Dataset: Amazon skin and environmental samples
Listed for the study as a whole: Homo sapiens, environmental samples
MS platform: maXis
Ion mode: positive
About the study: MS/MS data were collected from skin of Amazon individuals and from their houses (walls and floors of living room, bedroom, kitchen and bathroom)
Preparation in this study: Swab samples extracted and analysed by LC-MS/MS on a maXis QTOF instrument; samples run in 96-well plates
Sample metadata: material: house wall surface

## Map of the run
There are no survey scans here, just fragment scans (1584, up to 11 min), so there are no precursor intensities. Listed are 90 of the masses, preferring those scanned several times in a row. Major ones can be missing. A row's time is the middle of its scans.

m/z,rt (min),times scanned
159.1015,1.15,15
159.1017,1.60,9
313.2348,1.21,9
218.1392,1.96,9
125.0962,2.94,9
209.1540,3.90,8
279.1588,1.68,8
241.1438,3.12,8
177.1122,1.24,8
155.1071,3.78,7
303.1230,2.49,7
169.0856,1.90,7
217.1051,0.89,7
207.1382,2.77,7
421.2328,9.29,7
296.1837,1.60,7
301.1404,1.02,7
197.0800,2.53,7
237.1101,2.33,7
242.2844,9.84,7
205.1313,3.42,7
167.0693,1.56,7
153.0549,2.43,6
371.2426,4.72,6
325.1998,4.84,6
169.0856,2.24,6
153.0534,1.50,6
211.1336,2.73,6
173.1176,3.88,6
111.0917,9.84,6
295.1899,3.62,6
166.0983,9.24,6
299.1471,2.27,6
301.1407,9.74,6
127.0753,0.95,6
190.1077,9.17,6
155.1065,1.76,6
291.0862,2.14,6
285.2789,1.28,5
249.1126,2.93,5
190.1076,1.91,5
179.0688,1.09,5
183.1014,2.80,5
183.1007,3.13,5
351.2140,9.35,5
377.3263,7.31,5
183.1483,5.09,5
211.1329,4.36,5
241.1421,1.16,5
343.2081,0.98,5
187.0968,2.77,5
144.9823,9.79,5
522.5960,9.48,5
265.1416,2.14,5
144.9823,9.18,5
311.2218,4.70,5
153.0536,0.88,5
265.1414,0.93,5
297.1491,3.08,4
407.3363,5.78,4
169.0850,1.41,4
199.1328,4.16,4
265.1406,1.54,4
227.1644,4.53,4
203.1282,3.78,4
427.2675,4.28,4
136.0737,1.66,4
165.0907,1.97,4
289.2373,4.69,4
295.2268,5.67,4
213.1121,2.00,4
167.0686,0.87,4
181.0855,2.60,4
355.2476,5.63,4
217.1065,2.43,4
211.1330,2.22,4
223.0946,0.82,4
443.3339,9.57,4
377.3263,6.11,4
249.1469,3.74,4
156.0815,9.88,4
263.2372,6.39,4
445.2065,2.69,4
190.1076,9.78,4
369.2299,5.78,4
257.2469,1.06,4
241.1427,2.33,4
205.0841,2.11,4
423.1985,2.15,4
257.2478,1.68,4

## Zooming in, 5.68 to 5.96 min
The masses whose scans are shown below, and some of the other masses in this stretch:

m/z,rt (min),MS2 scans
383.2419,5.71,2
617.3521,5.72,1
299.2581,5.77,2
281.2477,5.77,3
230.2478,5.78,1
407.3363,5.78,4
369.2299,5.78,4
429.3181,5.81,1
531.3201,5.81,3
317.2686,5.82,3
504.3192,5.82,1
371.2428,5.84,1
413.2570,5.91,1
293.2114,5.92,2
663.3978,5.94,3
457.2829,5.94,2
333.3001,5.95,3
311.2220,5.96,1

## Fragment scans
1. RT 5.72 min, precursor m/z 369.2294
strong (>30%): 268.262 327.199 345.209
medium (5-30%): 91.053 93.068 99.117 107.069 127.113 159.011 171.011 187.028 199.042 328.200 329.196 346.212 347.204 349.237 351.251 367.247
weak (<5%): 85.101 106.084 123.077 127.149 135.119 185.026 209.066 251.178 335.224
By mass alone: 107.069 C4H11O3+, 99.117 C7H15+, 91.053 C7H7+.

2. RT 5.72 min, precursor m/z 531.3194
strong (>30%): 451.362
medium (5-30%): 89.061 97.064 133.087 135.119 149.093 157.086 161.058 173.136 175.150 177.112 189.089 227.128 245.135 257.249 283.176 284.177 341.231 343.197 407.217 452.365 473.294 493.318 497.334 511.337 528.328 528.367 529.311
Tentatively CCCCCCCCCCCCOCCOCCOCCOCCOCCOCCOS(=O)(=O)O or a related isomer (C24H50O10S, [M+H]+). Estimated probability 0.59. Class: Organic sulfuric acids and derivatives. This scan alone may not settle the call.
Peak assignments:
  m/z 97.064 C6H9O+
  m/z 133.087 C6H13O3+
  m/z 157.086 C8H13O3+
  m/z 173.136 C10H21S+
  m/z 177.112 C8H17O4+
  m/z 227.128 C12H19O4+
  m/z 245.135 C16H21S+
  m/z 257.249 C16H33O2+
  m/z 283.176 C12H27O7+
  m/z 343.197 C14H31O9+
  m/z 451.362 C24H51O7+ (loss of SO3)
  m/z 497.334 C24H49O10+ (loss of H2S)

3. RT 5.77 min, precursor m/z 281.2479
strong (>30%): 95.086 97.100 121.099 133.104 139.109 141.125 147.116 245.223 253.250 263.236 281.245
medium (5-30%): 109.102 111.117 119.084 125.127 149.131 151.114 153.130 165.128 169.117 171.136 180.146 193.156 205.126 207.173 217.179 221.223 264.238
Neutral losses: H2O to 263.236. By mass alone: 165.128 C11H17O+, 111.117 C8H15+, 109.102 C8H13+, 97.100 C7H13+, 95.086 C7H11+.

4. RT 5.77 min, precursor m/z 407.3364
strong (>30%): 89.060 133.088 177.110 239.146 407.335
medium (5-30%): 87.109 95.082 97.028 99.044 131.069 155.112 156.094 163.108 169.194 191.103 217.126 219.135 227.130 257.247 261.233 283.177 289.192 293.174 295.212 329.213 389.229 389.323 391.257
Best ion formula, uncertain: C22H47O6+. Much of the strong signal is not assigned to this ion.

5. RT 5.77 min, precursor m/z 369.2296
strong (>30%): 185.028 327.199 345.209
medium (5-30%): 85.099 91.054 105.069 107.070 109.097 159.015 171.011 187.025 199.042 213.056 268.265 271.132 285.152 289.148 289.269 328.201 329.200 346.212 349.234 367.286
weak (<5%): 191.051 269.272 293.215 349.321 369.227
Best ion formula, uncertain: C17H37O6S+. This scan alone may not settle the call. Much of the strong signal is not assigned to this ion.

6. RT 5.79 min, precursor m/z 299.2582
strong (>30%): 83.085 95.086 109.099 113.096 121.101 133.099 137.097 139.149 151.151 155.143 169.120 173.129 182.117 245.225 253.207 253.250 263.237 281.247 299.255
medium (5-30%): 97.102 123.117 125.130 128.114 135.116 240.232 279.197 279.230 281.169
Ranked ion formulas (unconfirmed): C18H35O3+, score 0.91. Assuming C18H35O3+: fragment formulas: 281.247 C18H33O2+, 263.237 C18H31O+, 245.225 C18H29+, 155.143 C10H19O+, 139.149 C10H19+, 137.097 C9H13O+, 135.116 C10H15+, 123.117 C9H15+, 121.101 C9H13+, 113.096 C7H13O+, 97.102 C7H13+, 95.086 C7H11+, 83.085 C6H11+. Neutral losses: H2O to 281.247, 2 H2O to 263.237, 3 H2O to 245.225.

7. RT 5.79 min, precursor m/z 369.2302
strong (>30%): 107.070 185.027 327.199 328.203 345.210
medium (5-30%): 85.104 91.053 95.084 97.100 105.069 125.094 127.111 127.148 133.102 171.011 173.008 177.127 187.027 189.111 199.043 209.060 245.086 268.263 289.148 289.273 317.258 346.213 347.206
Best ion formula, uncertain: C17H37O6S+. This scan alone may not settle the call. Much of the strong signal is not assigned to this ion.

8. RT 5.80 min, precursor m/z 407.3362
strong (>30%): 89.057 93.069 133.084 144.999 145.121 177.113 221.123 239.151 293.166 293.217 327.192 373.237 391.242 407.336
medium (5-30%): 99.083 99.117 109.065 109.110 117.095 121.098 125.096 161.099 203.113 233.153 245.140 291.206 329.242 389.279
Best ion formula, uncertain: C22H47O6+. This scan alone may not settle the call. Much of the strong signal is not assigned to this ion.

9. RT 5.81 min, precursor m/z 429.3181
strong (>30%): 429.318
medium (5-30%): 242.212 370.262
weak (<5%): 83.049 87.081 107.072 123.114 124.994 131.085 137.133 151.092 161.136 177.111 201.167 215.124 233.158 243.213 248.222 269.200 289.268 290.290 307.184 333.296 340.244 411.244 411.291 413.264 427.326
By mass alone: 137.133 C10H17+, 87.081 C5H11O+.

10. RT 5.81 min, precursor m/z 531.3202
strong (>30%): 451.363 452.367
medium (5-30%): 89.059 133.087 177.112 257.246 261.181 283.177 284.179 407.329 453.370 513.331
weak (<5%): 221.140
Tentatively CCCCCCCCCCCCOCCOCCOCCOCCOCCOCCOS(=O)(=O)O or a related isomer (C24H50O10S, [M+H]+). Estimated probability 0.63. Class: Organic sulfuric acids and derivatives.
Peak assignments:
  m/z 89.059 C4H9O2+
  m/z 133.087 C6H13O3+
  m/z 177.112 C8H17O4+
  m/z 257.246 C16H33O2+
  m/z 283.177 C12H27O7+
  m/z 451.363 C24H51O7+ (loss of SO3)

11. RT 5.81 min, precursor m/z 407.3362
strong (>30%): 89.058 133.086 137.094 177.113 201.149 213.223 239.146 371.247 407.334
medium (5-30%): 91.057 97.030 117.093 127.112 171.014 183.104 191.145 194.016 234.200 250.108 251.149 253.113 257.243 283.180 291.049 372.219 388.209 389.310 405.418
Best ion formula, uncertain: C22H47O6+. This scan alone may not settle the call. Much of the strong signal is not assigned to this ion.

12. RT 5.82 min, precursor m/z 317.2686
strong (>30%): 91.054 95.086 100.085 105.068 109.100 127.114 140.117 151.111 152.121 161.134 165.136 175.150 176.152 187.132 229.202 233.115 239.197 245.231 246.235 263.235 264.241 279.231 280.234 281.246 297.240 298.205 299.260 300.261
The ion is C18H37O4+. Much of the strong signal is not assigned to this ion.

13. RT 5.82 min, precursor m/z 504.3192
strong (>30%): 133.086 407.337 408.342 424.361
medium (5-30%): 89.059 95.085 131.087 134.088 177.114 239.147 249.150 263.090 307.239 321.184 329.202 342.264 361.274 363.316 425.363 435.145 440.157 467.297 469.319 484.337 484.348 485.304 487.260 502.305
Best ion formula, uncertain: C22H50NO9S+. This scan alone may not settle the call.

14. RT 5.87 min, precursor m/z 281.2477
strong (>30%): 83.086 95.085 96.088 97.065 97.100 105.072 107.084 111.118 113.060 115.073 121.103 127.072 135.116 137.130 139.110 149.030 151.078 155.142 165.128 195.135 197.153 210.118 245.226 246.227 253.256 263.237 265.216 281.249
A weak lead: FA 18:2, C18H32O2, [M+H]+.

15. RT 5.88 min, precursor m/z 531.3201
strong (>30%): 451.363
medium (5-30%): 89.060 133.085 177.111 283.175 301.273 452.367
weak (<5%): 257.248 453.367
Tentatively CCCCCCCCCCCCOCCOCCOCCOCCOCCOCCOS(=O)(=O)O or a related isomer (C24H50O10S, [M+H]+). Estimated probability 0.65.
Peak assignments:
  m/z 89.060 C4H9O2+
  m/z 133.085 C6H13O3+
  m/z 177.111 C8H17O4+
  m/z 257.248 C16H33O2+
  m/z 283.175 C12H27O7+
  m/z 301.273 C18H37O3+
  m/z 451.363 C24H51O7+ (loss of SO3)

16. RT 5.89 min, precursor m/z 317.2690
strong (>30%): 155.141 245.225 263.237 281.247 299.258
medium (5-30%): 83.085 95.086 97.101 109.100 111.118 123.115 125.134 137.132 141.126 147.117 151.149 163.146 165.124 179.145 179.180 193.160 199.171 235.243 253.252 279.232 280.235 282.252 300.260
Likely formula C18H36O4 ([M+H]+, ion C18H37O4+). Estimated probability 1.00. Class: Fatty Acyls.
Peak assignments:
  m/z 83.085 C6H11+
  m/z 95.086 C7H11+
  m/z 97.101 C7H13+
  m/z 109.100 C8H13+
  m/z 111.118 C8H15+
  m/z 125.134 C9H17+
  m/z 137.132 C10H17+
  m/z 147.117 C11H15+
  m/z 151.149 C11H19+
  m/z 199.171 C12H23O2+
  m/z 235.243 C17H31+
  m/z 245.225 C18H29+
  m/z 253.252 C17H33O+ (loss of CH2O2 + H2O)
  m/z 263.237 C18H31O+ (loss of 3 H2O)
  m/z 281.247 C18H33O2+ (loss of 2 H2O)
  m/z 299.258 C18H35O3+ (loss of H2O)
Structure candidates for C18H36O4 [M+H]+, most likely first:
  0.13 9,10-Dihydroxystearic acid, CCCCCCCCC(O)C(O)CCCCCCCC(=O)O
  0.03 2,12-dihydroxyoctadecanoic acid, CCCCCCC(O)CCCCCCCCCC(O)C(=O)O
  0.84 something else

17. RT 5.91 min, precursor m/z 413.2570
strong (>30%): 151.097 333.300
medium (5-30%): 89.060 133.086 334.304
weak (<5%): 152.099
Tentatively 2-[2-(2-tridecoxyethoxy)ethoxy]ethyl hydrogen sulfate, CCCCCCCCCCCCCOCCOCCOCCOS(=O)(=O)O or a related isomer (C19H40O7S, [M+H]+). Estimated probability 0.59. Class: Organic sulfuric acids and derivatives.
Peak assignments:
  m/z 89.060 C4H9O2+
  m/z 133.086 C6H13O3+
  m/z 151.097 C6H15O4+
  m/z 333.300 C19H41O4+ (loss of SO3)

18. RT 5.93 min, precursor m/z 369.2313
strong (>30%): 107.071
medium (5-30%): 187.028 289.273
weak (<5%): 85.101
Likely formula C17H36O6S ([M+H]+, ion C17H37O6S+). Estimated probability 0.85. Class: Organic sulfuric acids and derivatives.
Peak assignments:
  m/z 85.101 C6H13+
  m/z 107.071 C4H11O3+
  m/z 187.028 C4H11O6S+
  m/z 289.273 C17H37O3+ (loss of SO3)
Structure candidates for C17H36O6S [M+H]+, most likely first:
  0.46 2-(2-tridecoxyethoxy)ethyl hydrogen sulfate, CCCCCCCCCCCCCOCCOCCOS(=O)(=O)O
  0.12 2-(2-tridecan-2-yloxyethoxy)ethyl hydrogen sulfate, CCCCCCCCCCCC(C)OCCOCCOS(=O)(=O)O
  0.42 something else

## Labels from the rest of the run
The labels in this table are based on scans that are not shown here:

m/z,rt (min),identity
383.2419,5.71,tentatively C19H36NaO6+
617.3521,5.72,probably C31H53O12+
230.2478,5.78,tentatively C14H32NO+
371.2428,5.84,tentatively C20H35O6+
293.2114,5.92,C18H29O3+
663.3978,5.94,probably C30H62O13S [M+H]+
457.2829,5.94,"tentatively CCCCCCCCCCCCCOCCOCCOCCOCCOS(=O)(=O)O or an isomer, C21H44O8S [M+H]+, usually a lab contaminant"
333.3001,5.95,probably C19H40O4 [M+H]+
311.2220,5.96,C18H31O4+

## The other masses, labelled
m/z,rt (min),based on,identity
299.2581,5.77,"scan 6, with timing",probably [M+H-H2O]+ of the molecule that gives 317.2686 (C18H36O4)
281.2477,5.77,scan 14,"tentatively FA 18:2, C18H32O2 [M+H]+"
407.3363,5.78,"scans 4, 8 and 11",tentatively C22H47O6+ (the spectrum may be mixed)
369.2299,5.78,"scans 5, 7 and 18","probably C17H36O6S [M+H]+, in a PEG-type series, so probably a contaminant"
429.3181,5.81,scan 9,unlabelled
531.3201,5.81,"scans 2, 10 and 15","tentatively CCCCCCCCCCCCOCCOCCOCCOCCOCCOCCOS(=O)(=O)O or an isomer, C24H50O10S [M+H]+, usually a lab contaminant"
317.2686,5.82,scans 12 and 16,probably C18H36O4 [M+H]+
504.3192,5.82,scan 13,tentatively C22H50NO9S+
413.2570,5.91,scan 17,"tentatively 2-[2-(2-tridecoxyethoxy)ethoxy]ethyl hydrogen sulfate or an isomer, C19H40O7S [M+H]+, usually a lab contaminant"

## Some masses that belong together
- At 5.82 min, 2 masses probably come from one molecule, C18H36O4: 317.2686 [M+H]+ and 299.2581 [M+H-H2O]+.